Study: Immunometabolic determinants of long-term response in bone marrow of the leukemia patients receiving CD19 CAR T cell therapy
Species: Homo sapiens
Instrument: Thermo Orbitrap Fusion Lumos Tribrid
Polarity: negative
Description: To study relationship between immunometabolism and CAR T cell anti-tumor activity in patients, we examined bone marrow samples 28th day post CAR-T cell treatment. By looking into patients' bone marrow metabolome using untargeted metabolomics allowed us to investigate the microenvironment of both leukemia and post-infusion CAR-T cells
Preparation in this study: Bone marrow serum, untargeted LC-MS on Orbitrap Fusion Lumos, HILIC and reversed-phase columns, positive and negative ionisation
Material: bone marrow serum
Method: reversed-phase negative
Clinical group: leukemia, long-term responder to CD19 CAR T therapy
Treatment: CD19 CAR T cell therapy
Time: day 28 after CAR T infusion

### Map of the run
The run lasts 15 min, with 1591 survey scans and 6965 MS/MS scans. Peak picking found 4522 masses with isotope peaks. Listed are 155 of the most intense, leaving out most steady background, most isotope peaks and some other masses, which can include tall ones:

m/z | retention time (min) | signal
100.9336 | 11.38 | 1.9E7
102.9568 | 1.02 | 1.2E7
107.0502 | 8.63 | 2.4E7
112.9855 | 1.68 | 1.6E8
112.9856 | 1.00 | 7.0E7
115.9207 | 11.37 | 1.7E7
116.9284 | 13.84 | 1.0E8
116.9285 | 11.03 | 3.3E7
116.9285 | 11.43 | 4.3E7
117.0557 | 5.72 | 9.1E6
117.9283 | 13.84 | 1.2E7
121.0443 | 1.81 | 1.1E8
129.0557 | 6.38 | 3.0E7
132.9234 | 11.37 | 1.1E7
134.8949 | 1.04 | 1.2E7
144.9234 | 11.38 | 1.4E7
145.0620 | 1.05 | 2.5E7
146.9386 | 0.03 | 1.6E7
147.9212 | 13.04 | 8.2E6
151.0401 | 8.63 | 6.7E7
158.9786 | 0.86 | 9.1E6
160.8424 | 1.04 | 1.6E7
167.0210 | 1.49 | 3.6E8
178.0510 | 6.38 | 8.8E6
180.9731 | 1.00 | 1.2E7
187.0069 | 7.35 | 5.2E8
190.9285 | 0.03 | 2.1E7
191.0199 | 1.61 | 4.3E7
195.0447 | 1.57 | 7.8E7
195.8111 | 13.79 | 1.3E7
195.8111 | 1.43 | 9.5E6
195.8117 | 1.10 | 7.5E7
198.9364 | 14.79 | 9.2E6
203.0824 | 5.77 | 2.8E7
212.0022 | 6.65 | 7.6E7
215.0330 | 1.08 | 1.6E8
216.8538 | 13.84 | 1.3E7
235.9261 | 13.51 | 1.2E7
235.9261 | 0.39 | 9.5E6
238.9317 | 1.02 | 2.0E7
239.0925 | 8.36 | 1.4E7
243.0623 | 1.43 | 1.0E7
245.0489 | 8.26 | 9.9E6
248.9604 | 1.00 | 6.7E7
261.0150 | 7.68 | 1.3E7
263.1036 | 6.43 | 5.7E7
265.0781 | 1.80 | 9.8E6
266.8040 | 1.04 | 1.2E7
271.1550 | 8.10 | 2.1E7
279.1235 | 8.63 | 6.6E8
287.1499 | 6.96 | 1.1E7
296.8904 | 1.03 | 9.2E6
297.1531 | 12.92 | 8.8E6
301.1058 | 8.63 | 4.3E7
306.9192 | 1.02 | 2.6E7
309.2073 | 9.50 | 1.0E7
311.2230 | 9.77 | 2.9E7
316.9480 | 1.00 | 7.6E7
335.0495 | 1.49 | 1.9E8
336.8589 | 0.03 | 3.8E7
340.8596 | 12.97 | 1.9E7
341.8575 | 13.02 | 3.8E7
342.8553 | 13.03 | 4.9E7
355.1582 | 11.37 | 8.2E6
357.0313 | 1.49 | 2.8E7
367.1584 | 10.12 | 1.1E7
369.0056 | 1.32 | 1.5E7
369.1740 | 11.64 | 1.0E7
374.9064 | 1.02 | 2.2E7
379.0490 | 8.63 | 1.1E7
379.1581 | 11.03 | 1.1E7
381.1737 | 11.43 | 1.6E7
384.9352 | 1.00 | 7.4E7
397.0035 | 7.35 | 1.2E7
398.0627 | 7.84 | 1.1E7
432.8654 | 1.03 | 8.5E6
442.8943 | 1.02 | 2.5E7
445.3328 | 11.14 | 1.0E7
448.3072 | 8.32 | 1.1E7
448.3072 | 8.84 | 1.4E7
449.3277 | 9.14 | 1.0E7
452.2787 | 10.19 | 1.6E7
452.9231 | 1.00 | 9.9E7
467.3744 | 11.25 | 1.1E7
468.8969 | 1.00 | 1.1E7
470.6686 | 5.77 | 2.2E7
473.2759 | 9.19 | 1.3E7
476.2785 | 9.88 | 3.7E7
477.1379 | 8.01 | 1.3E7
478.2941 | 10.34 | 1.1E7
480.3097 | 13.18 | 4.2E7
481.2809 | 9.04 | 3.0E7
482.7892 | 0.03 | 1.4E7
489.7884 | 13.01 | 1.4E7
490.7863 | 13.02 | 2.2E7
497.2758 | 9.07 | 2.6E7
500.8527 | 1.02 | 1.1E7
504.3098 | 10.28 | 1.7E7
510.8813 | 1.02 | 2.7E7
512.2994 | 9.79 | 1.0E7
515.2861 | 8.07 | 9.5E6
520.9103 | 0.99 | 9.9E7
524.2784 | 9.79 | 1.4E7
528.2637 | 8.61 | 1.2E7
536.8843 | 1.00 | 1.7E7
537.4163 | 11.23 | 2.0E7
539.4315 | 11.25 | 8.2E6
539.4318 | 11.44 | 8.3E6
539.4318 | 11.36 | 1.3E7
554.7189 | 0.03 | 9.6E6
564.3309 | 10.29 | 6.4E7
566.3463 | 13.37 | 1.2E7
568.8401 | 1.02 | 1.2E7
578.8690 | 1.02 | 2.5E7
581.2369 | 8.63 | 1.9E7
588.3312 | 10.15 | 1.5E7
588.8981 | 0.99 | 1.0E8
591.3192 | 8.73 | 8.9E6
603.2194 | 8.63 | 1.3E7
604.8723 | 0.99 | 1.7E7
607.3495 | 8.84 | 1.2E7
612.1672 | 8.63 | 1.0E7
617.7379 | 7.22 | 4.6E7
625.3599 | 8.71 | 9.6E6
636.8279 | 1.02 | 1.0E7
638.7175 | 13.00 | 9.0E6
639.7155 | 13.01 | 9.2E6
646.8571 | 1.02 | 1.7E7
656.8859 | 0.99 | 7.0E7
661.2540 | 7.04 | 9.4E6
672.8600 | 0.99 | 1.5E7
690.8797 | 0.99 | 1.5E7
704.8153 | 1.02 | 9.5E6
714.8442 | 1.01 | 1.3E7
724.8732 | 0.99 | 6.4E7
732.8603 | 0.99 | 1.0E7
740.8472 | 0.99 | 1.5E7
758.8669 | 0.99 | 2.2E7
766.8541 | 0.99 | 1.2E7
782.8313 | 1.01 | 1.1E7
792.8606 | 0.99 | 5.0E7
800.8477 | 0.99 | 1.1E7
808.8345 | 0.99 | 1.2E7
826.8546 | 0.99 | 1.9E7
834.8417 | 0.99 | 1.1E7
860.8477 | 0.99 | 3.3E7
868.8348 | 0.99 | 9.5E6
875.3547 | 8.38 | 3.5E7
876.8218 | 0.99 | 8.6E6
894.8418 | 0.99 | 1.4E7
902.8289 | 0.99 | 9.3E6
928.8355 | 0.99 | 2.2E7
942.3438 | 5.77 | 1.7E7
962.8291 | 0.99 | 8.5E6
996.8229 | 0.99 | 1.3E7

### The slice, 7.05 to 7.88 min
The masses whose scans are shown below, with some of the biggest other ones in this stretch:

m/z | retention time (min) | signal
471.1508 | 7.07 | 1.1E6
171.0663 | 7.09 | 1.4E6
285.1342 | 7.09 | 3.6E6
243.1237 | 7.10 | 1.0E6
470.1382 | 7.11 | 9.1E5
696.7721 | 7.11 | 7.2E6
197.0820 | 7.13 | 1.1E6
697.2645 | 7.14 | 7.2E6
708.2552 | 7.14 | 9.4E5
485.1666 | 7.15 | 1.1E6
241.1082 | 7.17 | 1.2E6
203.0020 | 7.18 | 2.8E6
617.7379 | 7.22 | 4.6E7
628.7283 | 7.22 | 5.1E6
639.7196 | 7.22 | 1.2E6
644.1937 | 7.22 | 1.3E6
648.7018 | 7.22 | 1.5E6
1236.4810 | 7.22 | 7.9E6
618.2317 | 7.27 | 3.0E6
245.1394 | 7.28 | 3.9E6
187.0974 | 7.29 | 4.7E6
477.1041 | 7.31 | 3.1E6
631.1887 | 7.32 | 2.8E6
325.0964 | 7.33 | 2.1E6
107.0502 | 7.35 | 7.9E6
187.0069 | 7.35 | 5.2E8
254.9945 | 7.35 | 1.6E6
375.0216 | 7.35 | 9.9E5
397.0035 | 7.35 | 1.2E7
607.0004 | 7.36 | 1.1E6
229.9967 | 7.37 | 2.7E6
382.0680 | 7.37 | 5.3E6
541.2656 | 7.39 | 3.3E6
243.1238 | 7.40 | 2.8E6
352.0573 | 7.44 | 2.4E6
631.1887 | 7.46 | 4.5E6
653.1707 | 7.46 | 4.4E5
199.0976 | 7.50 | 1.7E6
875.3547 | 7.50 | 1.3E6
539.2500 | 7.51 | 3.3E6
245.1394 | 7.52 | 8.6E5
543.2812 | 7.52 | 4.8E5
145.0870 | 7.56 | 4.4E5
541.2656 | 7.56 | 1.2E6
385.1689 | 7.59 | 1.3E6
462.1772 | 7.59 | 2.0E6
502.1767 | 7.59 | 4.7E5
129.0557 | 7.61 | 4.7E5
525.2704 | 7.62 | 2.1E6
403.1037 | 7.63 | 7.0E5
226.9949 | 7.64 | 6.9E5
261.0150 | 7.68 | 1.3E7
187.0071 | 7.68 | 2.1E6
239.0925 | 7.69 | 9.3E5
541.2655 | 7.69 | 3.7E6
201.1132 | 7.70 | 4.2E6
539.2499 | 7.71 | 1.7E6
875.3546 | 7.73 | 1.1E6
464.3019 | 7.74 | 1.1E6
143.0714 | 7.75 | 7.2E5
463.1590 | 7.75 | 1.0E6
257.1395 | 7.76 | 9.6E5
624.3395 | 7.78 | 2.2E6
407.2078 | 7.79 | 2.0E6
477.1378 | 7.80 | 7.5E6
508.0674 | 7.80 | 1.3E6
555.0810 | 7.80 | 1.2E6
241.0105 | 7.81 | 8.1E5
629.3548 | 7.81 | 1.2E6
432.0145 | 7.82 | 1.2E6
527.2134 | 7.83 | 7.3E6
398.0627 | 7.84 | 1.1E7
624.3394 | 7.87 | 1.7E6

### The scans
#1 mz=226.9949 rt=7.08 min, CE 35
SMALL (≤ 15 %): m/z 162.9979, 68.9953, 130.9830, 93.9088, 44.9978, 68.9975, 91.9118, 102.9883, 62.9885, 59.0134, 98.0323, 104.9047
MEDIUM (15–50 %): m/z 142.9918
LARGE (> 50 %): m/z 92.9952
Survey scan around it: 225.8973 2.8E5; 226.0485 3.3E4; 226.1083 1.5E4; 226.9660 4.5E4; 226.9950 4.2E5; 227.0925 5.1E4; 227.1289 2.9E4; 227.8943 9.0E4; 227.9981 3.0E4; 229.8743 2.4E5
Fragment formulas: 162.9979 C4HF6-, 142.9918 C4F5-, 92.9952 C3F3-, 68.9953 CF3-, 44.9978 CHO2-. Ion formula C5H2F7O2-; adduct and structure open.

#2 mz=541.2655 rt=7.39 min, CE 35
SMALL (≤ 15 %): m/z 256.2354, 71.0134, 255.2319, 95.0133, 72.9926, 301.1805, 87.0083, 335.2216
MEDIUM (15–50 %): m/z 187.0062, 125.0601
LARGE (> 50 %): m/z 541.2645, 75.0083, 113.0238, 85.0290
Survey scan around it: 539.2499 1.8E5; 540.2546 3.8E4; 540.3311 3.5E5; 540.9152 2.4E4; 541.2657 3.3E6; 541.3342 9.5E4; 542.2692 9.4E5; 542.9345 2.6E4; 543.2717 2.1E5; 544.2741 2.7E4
Fragments: 113.0238 C5H5O3-, 75.0083 C2H3O3-. Tentative composition C27H41O11-.
Structure candidates for C27H42O11 [M-H]-, most likely first: CC12CCC(O)CC1CCC1C2C(O)CC2(C)C1CCC2(O)C(=O)COC1OC(C(=O)O)C(O)C(O)C1O: 34% | Cortolone-3-glucuronide, CC12CC(OC3OC(C(=O)O)C(O)C(O)C3O)CCC1CCC1C2C(=O)CC2(C)C1CCC2(O)C(O)CO: 20% | CC12CCC(OC3OC(C(=O)O)C(O)C(O)C3O)CC1CCC1C2C(O)CC2(C)C1CCC2(O)C(=O)CO: 5% | something else: 41%

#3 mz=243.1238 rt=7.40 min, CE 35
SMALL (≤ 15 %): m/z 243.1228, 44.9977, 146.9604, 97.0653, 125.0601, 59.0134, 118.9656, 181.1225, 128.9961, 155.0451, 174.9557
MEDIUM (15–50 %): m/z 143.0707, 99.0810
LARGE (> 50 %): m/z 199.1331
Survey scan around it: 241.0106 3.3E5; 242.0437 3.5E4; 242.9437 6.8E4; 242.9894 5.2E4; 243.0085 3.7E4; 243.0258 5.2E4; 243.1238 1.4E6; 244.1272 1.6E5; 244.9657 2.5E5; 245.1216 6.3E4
Fragment formulas: 199.1331 C11H19O3-, 143.0707 C7H11O3-, 99.0810 C6H11O-. Ion C12H19O5-, likely [M-H]- of C12H20O5; structure open.

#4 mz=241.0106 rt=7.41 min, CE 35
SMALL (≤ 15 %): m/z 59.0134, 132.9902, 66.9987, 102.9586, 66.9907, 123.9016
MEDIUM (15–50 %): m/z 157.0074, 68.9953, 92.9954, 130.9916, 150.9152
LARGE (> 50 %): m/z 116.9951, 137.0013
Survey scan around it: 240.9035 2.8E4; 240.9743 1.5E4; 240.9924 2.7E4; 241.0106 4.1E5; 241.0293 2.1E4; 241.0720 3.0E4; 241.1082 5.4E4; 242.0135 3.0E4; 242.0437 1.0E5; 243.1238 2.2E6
Assigned product ions: 137.0013 C5HF4-, 116.9951 C5F3-. Ion formula C6H4F7O2-; adduct and structure open.

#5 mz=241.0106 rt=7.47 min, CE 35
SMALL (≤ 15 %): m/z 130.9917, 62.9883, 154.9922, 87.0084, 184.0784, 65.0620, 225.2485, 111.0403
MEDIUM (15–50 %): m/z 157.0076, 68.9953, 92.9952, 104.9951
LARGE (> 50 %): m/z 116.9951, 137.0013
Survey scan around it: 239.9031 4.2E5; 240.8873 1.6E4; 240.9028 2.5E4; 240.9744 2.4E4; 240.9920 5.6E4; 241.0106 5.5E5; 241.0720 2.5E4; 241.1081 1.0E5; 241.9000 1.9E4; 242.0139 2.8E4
Assigned ions: 137.0013 C5HF4-, 116.9951 C5F3-. Ion formula C6H4F7O2-; adduct and structure open.

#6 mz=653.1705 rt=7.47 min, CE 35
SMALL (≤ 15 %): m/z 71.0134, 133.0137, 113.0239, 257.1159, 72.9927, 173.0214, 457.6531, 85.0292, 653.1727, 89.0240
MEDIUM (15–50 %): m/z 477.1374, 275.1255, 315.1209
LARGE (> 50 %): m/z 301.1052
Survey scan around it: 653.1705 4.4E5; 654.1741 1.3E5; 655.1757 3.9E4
Ion formula C27H34NaO17-; adduct and structure open. Another ion of the same compound would help confirm this.

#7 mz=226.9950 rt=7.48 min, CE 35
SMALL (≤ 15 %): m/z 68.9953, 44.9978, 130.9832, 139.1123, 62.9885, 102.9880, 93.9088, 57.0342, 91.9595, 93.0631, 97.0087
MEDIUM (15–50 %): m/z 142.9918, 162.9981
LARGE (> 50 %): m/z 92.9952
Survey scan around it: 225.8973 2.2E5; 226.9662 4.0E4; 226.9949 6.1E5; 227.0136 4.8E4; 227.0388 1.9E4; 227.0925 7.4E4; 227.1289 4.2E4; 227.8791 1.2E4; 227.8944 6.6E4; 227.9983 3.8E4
Fragments: 162.9981 C4HF6-, 142.9918 C4F5-, 92.9952 C3F3-, 68.9953 CF3-. Ion formula C5H2F7O2-; adduct and structure open.

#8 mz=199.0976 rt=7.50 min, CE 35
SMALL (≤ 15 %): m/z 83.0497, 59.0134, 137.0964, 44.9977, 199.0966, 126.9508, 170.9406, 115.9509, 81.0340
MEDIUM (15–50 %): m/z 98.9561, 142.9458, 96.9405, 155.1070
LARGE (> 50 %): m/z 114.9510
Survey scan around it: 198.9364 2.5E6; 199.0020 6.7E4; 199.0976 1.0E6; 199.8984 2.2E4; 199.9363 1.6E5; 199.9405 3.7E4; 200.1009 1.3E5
Assigned ions: 155.1070 C9H15O2-, 83.0497 C5H7O-. Tentative composition C10H15O4-. Much of the strong signal is not assigned to this ion. The spectrum may be mixed.

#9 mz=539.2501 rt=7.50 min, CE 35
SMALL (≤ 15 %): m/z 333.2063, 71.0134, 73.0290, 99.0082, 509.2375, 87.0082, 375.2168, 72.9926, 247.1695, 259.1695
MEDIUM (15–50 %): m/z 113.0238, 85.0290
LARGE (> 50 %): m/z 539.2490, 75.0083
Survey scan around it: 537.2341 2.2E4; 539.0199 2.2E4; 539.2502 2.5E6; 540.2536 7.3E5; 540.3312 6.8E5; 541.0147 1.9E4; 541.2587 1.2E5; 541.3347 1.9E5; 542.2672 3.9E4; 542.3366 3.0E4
Peaks explained: 113.0238 C5H5O3-, 75.0083 C2H3O3-. Ion C27H39O11-, likely [M-H]- of C27H40O11; structure open.
Structure candidates for C27H40O11 [M-H]-, most likely first: Tetrahydroaldosterone-3-glucuronide, CC12CCC(OC3OC(C(=O)O)C(O)C(O)C3O)CC1CCC1C2C2CC3(C(O)O2)C(C(=O)CO)CCC13: 6% | CC12CCC(OC3OC(C(=O)O)C(O)C(O)C3O)CC1CCC1C2C(=O)CC2(C)C1CCC2(O)C(=O)CO: 5% | CC12CCC(O)CC1CCC1C2C(=O)CC2(C)C1CCC2(O)C(=O)COC1OC(C(=O)O)C(O)C(O)C1O: 4% | something else: 85%

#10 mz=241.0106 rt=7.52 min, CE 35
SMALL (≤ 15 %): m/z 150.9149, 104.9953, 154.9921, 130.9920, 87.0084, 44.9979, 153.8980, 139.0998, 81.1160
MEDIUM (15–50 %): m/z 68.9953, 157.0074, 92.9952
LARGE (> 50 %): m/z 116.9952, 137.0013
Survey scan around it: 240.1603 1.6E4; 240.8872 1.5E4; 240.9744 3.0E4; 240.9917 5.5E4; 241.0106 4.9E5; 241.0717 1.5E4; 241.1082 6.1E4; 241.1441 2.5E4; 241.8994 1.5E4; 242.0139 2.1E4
Peaks explained: 157.0074 C5H2F5-, 137.0013 C5HF4-, 116.9952 C5F3-, 68.9953 CF3-. Ion formula C6H4F7O2-; adduct and structure open.

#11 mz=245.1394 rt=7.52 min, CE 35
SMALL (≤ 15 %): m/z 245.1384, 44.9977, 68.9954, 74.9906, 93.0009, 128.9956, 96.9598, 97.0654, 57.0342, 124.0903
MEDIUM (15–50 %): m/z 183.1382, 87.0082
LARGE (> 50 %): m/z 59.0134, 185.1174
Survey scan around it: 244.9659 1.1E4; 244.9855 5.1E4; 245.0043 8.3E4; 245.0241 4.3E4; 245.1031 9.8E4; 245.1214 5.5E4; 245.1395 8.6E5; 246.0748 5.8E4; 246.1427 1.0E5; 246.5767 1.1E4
Assigned ions: 185.1174 C10H17O3-, 183.1382 C11H19O2-, 87.0082 C3H3O3-, 59.0134 C2H3O2-. Ion formula C12H21O5-; adduct and structure open.

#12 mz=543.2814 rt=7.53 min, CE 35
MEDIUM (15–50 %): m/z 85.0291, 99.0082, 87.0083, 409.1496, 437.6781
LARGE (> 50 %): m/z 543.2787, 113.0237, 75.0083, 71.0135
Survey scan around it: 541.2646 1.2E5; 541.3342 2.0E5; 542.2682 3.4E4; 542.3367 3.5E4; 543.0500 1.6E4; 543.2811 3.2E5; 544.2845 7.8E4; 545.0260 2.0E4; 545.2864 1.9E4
Fragments: 113.0237 C5H5O3-, 75.0083 C2H3O3-. Tentative composition C27H43O11-.

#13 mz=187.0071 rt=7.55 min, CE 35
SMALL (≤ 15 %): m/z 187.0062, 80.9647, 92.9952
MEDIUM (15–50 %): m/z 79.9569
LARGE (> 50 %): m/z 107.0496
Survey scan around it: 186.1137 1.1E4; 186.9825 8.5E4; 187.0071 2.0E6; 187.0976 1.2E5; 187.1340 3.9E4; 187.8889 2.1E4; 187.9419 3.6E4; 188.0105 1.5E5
Ion C7H7O4S-, likely [M-H]- of C7H8O4S; structure open. Class: Organic sulfuric acids and derivatives.
Structure candidates for C7H8O4S [M-H]-, most likely first: p-Cresol sulfate, Cc1ccc(OS(=O)(=O)O)cc1: 37% | o-cresol sulfate, Cc1ccccc1OS(=O)(=O)O: 5% | something else: 58%

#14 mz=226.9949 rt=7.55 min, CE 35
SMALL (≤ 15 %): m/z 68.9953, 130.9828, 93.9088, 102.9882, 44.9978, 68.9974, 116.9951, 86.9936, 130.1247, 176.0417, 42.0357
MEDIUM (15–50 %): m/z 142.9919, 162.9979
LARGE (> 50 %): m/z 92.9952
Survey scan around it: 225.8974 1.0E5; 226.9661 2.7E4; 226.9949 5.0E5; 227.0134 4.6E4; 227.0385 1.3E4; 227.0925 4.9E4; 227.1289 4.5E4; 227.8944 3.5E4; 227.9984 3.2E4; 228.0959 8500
Fragments: 162.9979 C4HF6-, 142.9919 C4F5-, 92.9952 C3F3-, 68.9953 CF3-. Ion formula C5H2F7O2-; adduct and structure open.

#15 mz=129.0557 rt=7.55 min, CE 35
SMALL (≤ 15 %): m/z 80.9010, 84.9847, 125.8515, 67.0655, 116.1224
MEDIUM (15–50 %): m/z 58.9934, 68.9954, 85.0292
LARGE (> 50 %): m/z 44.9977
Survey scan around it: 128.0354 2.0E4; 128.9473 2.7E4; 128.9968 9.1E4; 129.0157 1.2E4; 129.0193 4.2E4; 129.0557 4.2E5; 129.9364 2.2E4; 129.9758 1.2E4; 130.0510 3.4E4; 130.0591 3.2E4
Fragments: 85.0292 C4H5O2-, 44.9977 CHO2-. Ion formula C6H9O3-; adduct and structure open.

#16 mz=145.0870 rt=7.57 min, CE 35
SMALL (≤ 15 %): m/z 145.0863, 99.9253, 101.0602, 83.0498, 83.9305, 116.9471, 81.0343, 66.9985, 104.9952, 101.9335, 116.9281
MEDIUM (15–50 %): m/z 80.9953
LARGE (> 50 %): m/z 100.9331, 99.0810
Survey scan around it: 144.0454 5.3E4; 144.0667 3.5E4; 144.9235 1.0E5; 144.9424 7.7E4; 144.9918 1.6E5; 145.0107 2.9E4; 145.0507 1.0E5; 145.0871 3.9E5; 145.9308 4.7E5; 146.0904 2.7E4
Assigned ions: 101.0602 C5H9O2-, 99.0810 C6H11O-, 83.0498 C5H7O-. Ion formula C7H13O3-; adduct and structure open. Much of the strong signal is not assigned to this ion. The spectrum may be mixed.

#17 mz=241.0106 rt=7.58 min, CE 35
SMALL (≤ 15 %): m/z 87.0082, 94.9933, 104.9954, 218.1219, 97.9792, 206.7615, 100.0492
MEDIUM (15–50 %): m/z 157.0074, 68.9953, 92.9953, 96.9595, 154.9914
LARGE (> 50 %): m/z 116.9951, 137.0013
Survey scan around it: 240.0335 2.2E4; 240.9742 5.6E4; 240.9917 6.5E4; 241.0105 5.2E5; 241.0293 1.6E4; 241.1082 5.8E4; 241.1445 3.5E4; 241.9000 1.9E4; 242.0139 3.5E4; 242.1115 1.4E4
Assigned product ions: 137.0013 C5HF4-, 116.9951 C5F3-. Ion formula C6H4F7O2-; adduct and structure open.

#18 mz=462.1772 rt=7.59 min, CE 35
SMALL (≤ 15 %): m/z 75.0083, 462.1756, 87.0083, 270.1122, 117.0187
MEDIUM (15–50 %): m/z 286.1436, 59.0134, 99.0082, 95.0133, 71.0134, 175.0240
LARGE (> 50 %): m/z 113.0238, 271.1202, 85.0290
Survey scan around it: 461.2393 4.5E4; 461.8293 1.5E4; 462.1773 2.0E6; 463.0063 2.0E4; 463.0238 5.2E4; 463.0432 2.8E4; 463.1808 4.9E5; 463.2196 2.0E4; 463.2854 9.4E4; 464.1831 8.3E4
Assigned product ions: 286.1436 C17H20NO3-, 113.0238 C5H5O3-, 85.0290 C4H5O2-, 59.0134 C2H3O2-. Ion C23H28NO9-, likely [M-H]- of C23H29NO9; structure open.

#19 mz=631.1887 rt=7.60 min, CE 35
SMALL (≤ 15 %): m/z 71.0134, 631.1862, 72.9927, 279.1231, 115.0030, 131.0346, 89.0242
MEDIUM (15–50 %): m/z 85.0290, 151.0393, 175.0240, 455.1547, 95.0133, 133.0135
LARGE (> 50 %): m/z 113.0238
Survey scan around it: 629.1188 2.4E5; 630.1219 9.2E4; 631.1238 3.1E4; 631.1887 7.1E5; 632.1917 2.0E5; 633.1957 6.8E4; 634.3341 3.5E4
Fragments: 175.0240 C6H7O6-, 151.0393 C8H7O3-, 113.0238 C5H5O3-, 85.0290 C4H5O2-. Ion C27H35O17-, likely [M-H]- of C27H36O17; structure open.

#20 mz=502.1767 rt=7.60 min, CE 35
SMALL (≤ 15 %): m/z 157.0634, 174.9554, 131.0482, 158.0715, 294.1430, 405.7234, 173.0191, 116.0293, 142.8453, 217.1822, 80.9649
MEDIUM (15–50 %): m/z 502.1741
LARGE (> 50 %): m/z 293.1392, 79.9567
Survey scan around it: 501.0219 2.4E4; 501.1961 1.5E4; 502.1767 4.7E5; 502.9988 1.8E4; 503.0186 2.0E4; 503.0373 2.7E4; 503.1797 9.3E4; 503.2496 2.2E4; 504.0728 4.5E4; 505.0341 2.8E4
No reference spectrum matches. Formula: undetermined.

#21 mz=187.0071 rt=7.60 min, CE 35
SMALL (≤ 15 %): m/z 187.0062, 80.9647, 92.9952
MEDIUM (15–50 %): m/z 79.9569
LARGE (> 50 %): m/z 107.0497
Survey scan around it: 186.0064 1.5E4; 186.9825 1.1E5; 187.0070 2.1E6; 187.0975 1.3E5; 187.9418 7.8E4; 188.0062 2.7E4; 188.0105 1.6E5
Fragment formulas: 107.0497 C7H7O-, 80.9647 HO3S-. Ion C7H7O4S-, likely [M-H]- of C7H8O4S; structure open. Class: Organic sulfuric acids and derivatives.
Structure candidates for C7H8O4S [M-H]-, most likely first: p-Cresol sulfate, Cc1ccc(OS(=O)(=O)O)cc1: 37% | o-cresol sulfate, Cc1ccccc1OS(=O)(=O)O: 5% | something else: 58%

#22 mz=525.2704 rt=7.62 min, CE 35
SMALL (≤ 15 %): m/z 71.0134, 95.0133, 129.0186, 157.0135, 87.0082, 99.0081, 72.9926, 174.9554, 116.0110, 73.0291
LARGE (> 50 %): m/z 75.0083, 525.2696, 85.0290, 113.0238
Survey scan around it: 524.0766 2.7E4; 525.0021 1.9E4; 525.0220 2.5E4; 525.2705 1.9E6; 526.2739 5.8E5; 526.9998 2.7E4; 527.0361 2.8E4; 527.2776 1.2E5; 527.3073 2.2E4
Fragments: 129.0186 C5H5O4-, 113.0238 C5H5O3-, 95.0133 C5H3O2-, 85.0290 C4H5O2-, 75.0083 C2H3O3-, 71.0134 C3H3O2-. Ion C27H41O10-, likely [M-H]- of C27H42O10; structure open.

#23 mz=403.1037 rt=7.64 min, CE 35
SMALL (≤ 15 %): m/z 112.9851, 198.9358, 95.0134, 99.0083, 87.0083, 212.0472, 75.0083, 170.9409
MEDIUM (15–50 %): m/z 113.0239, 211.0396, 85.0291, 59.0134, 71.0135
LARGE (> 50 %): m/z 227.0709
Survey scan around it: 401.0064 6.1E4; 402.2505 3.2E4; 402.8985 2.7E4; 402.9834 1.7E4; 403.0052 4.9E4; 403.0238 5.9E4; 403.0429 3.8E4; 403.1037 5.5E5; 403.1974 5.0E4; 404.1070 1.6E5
Assigned product ions: 227.0709 C14H11O3-, 211.0396 C13H7O3-, 113.0239 C5H5O3-, 85.0291 C4H5O2-, 71.0135 C3H3O2-, 59.0134 C2H3O2-. Ion C20H19O9-, likely [M-H]- of C20H20O9; structure open.

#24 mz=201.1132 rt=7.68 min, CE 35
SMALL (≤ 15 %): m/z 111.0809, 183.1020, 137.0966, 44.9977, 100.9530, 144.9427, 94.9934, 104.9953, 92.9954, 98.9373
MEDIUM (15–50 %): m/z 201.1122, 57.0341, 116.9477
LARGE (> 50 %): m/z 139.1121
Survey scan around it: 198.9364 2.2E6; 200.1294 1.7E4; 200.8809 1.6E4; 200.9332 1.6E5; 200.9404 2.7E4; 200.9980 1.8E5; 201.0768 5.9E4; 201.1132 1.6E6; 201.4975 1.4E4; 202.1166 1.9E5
The precursor loses H2O (water) to 183.1020. [M-H]- of C10H18O4. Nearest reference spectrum Sebacic acid, O=C(O)CCCCCCCCC(=O)O; the fit is partial, so an isomer is as likely.

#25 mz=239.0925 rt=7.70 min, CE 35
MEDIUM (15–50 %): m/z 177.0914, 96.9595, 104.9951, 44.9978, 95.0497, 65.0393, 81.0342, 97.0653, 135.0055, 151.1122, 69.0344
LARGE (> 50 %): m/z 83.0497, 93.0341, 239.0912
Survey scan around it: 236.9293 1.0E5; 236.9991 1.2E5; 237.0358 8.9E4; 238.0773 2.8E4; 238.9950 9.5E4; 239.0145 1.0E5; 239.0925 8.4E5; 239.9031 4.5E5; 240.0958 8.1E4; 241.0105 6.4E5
Fragment formulas: 177.0914 C11H13O2-, 93.0341 C6H5O-, 83.0497 C5H7O-. Ion C12H15O5-, likely [M-H]- of C12H16O5; structure open.

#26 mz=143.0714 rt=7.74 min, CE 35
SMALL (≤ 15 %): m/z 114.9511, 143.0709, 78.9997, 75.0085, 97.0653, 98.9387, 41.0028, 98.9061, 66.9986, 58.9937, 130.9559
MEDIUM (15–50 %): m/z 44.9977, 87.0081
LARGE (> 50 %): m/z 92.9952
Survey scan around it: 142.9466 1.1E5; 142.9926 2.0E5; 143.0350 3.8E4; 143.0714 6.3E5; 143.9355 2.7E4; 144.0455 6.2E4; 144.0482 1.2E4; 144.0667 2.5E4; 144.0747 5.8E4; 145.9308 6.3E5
Assigned ions: 97.0653 C6H9O-, 87.0081 C3H3O3-, 75.0085 C2H3O3-, 44.9977 CHO2-. Ion formula C7H11O3-; adduct and structure open. Much of the strong signal is not assigned to this ion.

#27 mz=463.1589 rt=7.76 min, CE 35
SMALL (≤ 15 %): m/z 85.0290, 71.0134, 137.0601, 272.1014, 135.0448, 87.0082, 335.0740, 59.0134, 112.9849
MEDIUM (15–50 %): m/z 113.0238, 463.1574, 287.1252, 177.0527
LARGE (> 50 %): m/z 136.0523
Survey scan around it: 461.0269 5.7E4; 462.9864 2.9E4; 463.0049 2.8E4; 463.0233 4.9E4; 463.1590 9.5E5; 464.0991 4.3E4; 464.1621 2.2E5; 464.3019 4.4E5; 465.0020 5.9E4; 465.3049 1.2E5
Ion C21H28NaO10-, likely [M+Na-2H]- of C21H30O10; structure open. Another ion of the same compound would help confirm this.

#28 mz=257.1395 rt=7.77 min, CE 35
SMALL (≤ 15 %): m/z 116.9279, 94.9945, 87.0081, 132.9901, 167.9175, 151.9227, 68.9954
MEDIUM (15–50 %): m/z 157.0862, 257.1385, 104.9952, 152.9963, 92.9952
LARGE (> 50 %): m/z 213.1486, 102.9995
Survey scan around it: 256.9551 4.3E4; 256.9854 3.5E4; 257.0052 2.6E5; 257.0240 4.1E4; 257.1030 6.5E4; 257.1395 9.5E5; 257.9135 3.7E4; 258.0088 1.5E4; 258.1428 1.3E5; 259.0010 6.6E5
Assigned product ions: 213.1486 C12H21O3-, 157.0862 C8H13O3-, 87.0081 C3H3O3-. Tentative composition C13H21O5-.

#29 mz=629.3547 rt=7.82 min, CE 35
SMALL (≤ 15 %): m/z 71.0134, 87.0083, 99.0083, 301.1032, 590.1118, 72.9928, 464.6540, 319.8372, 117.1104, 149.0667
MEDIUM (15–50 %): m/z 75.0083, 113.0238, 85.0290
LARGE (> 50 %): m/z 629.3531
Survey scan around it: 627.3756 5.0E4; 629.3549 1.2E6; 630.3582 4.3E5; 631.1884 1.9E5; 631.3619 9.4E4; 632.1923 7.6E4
Assigned ions: 113.0238 C5H5O3-, 75.0083 C2H3O3-. Level 4: C32H54O12 | [M-H]-.

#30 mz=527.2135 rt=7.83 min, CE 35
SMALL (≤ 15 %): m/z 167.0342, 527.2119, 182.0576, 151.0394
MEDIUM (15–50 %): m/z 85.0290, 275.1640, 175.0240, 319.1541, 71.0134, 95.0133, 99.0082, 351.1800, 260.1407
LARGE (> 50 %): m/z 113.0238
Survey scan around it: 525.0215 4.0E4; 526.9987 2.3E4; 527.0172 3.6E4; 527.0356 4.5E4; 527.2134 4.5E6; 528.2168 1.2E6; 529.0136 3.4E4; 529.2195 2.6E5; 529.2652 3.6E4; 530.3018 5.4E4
Fragments: 113.0238 C5H5O3-, 85.0290 C4H5O2-. Ion C25H35O12-, likely [M-H]- of C25H36O12; structure open.

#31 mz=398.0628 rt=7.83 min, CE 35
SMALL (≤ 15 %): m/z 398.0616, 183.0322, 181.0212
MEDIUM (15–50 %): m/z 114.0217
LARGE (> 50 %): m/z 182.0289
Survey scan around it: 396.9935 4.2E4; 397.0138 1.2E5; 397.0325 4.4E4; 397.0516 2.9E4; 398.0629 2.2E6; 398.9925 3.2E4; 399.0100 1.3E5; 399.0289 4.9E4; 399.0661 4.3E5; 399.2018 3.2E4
Ion C16H14F2N3O5S-, likely [M-H]- of C16H15F2N3O5S; structure open. Class: Benzimidazoles.
Structure candidates for C16H15F2N3O5S [M-H]-, most likely first: COc1ccnc(CS(=O)(=O)c2nc3ccc(OC(F)F)cc3[nH]2)c1OC: 53% | something else: 47%

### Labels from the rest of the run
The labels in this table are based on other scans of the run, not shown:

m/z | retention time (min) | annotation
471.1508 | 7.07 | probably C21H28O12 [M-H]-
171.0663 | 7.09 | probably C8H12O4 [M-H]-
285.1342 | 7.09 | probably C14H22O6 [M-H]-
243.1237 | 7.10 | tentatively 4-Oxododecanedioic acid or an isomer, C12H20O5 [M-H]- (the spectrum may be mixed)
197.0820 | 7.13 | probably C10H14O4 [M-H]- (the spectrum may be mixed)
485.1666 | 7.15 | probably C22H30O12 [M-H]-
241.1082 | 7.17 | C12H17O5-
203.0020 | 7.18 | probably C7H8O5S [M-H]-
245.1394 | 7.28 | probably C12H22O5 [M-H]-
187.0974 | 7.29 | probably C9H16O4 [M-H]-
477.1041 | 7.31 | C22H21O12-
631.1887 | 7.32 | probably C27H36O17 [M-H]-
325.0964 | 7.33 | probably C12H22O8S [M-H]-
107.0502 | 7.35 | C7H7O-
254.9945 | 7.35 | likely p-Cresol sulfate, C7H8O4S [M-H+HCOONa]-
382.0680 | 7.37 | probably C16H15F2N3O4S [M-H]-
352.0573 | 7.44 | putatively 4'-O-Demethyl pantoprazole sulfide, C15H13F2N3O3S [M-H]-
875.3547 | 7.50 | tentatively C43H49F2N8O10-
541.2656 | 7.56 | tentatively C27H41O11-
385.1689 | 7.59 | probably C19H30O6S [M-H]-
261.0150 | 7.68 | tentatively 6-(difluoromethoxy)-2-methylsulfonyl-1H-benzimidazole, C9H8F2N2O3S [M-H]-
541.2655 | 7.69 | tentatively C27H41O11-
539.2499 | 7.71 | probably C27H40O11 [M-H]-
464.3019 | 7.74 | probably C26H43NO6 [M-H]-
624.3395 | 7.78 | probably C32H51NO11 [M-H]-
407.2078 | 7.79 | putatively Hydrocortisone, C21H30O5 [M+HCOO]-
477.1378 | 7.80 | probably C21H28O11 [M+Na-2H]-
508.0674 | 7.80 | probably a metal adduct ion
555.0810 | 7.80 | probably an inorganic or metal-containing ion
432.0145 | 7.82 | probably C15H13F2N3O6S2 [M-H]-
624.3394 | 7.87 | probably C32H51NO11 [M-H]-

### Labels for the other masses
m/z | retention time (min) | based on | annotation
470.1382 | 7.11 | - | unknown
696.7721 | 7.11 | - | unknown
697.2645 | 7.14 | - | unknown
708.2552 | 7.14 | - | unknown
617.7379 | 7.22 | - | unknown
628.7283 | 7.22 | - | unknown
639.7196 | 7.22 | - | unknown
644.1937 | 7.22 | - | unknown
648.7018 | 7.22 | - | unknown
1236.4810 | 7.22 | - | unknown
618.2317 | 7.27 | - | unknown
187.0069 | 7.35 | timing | probably [M-H]- of the molecule that gives 254.9945 (likely p-Cresol sulfate)
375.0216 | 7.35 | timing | probably [2M-H]- of the molecule that gives 254.9945 (likely p-Cresol sulfate)
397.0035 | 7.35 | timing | probably [2M+Na-2H]- of the molecule that gives 254.9945 (likely p-Cresol sulfate)
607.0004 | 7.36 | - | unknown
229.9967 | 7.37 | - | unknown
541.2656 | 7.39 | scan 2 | tentatively C27H41O11-
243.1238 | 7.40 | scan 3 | probably C12H20O5 [M-H]-
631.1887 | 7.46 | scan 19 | probably C27H36O17 [M-H]-
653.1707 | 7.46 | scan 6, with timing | probably [M+Na-2H]- of the molecule that gives 631.1887 (C27H36O17)
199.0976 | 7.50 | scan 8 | tentatively C10H15O4- (the spectrum may be mixed)
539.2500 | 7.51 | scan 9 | probably C27H40O11 [M-H]-
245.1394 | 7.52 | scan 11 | C12H21O5-
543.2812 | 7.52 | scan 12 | tentatively C27H43O11-
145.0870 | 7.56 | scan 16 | probably C7H13O3- (the spectrum may be mixed)
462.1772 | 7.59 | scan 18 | probably C23H29NO9 [M-H]-
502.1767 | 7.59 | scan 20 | unknown
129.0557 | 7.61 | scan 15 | C6H9O3-
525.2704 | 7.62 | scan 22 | probably C27H42O10 [M-H]-
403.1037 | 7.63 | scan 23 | probably C20H20O9 [M-H]-
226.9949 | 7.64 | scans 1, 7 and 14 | C5H2F7O2-
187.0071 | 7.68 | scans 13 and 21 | probably C7H8O4S [M-H]-
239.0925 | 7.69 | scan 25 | probably C12H16O5 [M-H]-
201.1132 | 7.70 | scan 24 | tentatively Sebacic acid or an isomer, C10H18O4 [M-H]-
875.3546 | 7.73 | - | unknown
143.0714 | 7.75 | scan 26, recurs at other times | probably C7H11O3- (the spectrum may be mixed) (perhaps background, or a peak's tail)
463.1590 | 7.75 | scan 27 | probably C21H30O10 [M+Na-2H]-
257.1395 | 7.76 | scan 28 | tentatively C13H21O5-
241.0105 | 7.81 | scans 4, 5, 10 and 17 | C6H4F7O2-
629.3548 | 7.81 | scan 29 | probably C32H54O12 [M-H]-
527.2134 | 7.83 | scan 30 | probably C25H36O12 [M-H]-
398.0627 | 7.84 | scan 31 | probably C16H15F2N3O5S [M-H]-

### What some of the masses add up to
- At 7.35 min, 4 masses probably come from one molecule, likely p-Cresol sulfate (C7H8O4S): 254.9945 [M-H+HCOONa]-, 187.0069 [M-H]-, 375.0216 [2M-H]- and 397.0035 [2M+Na-2H]-.
- At 7.46 min, 2 masses probably come from one molecule, C27H36O17: 631.1887 [M-H]- and 653.1707 [M+Na-2H]-.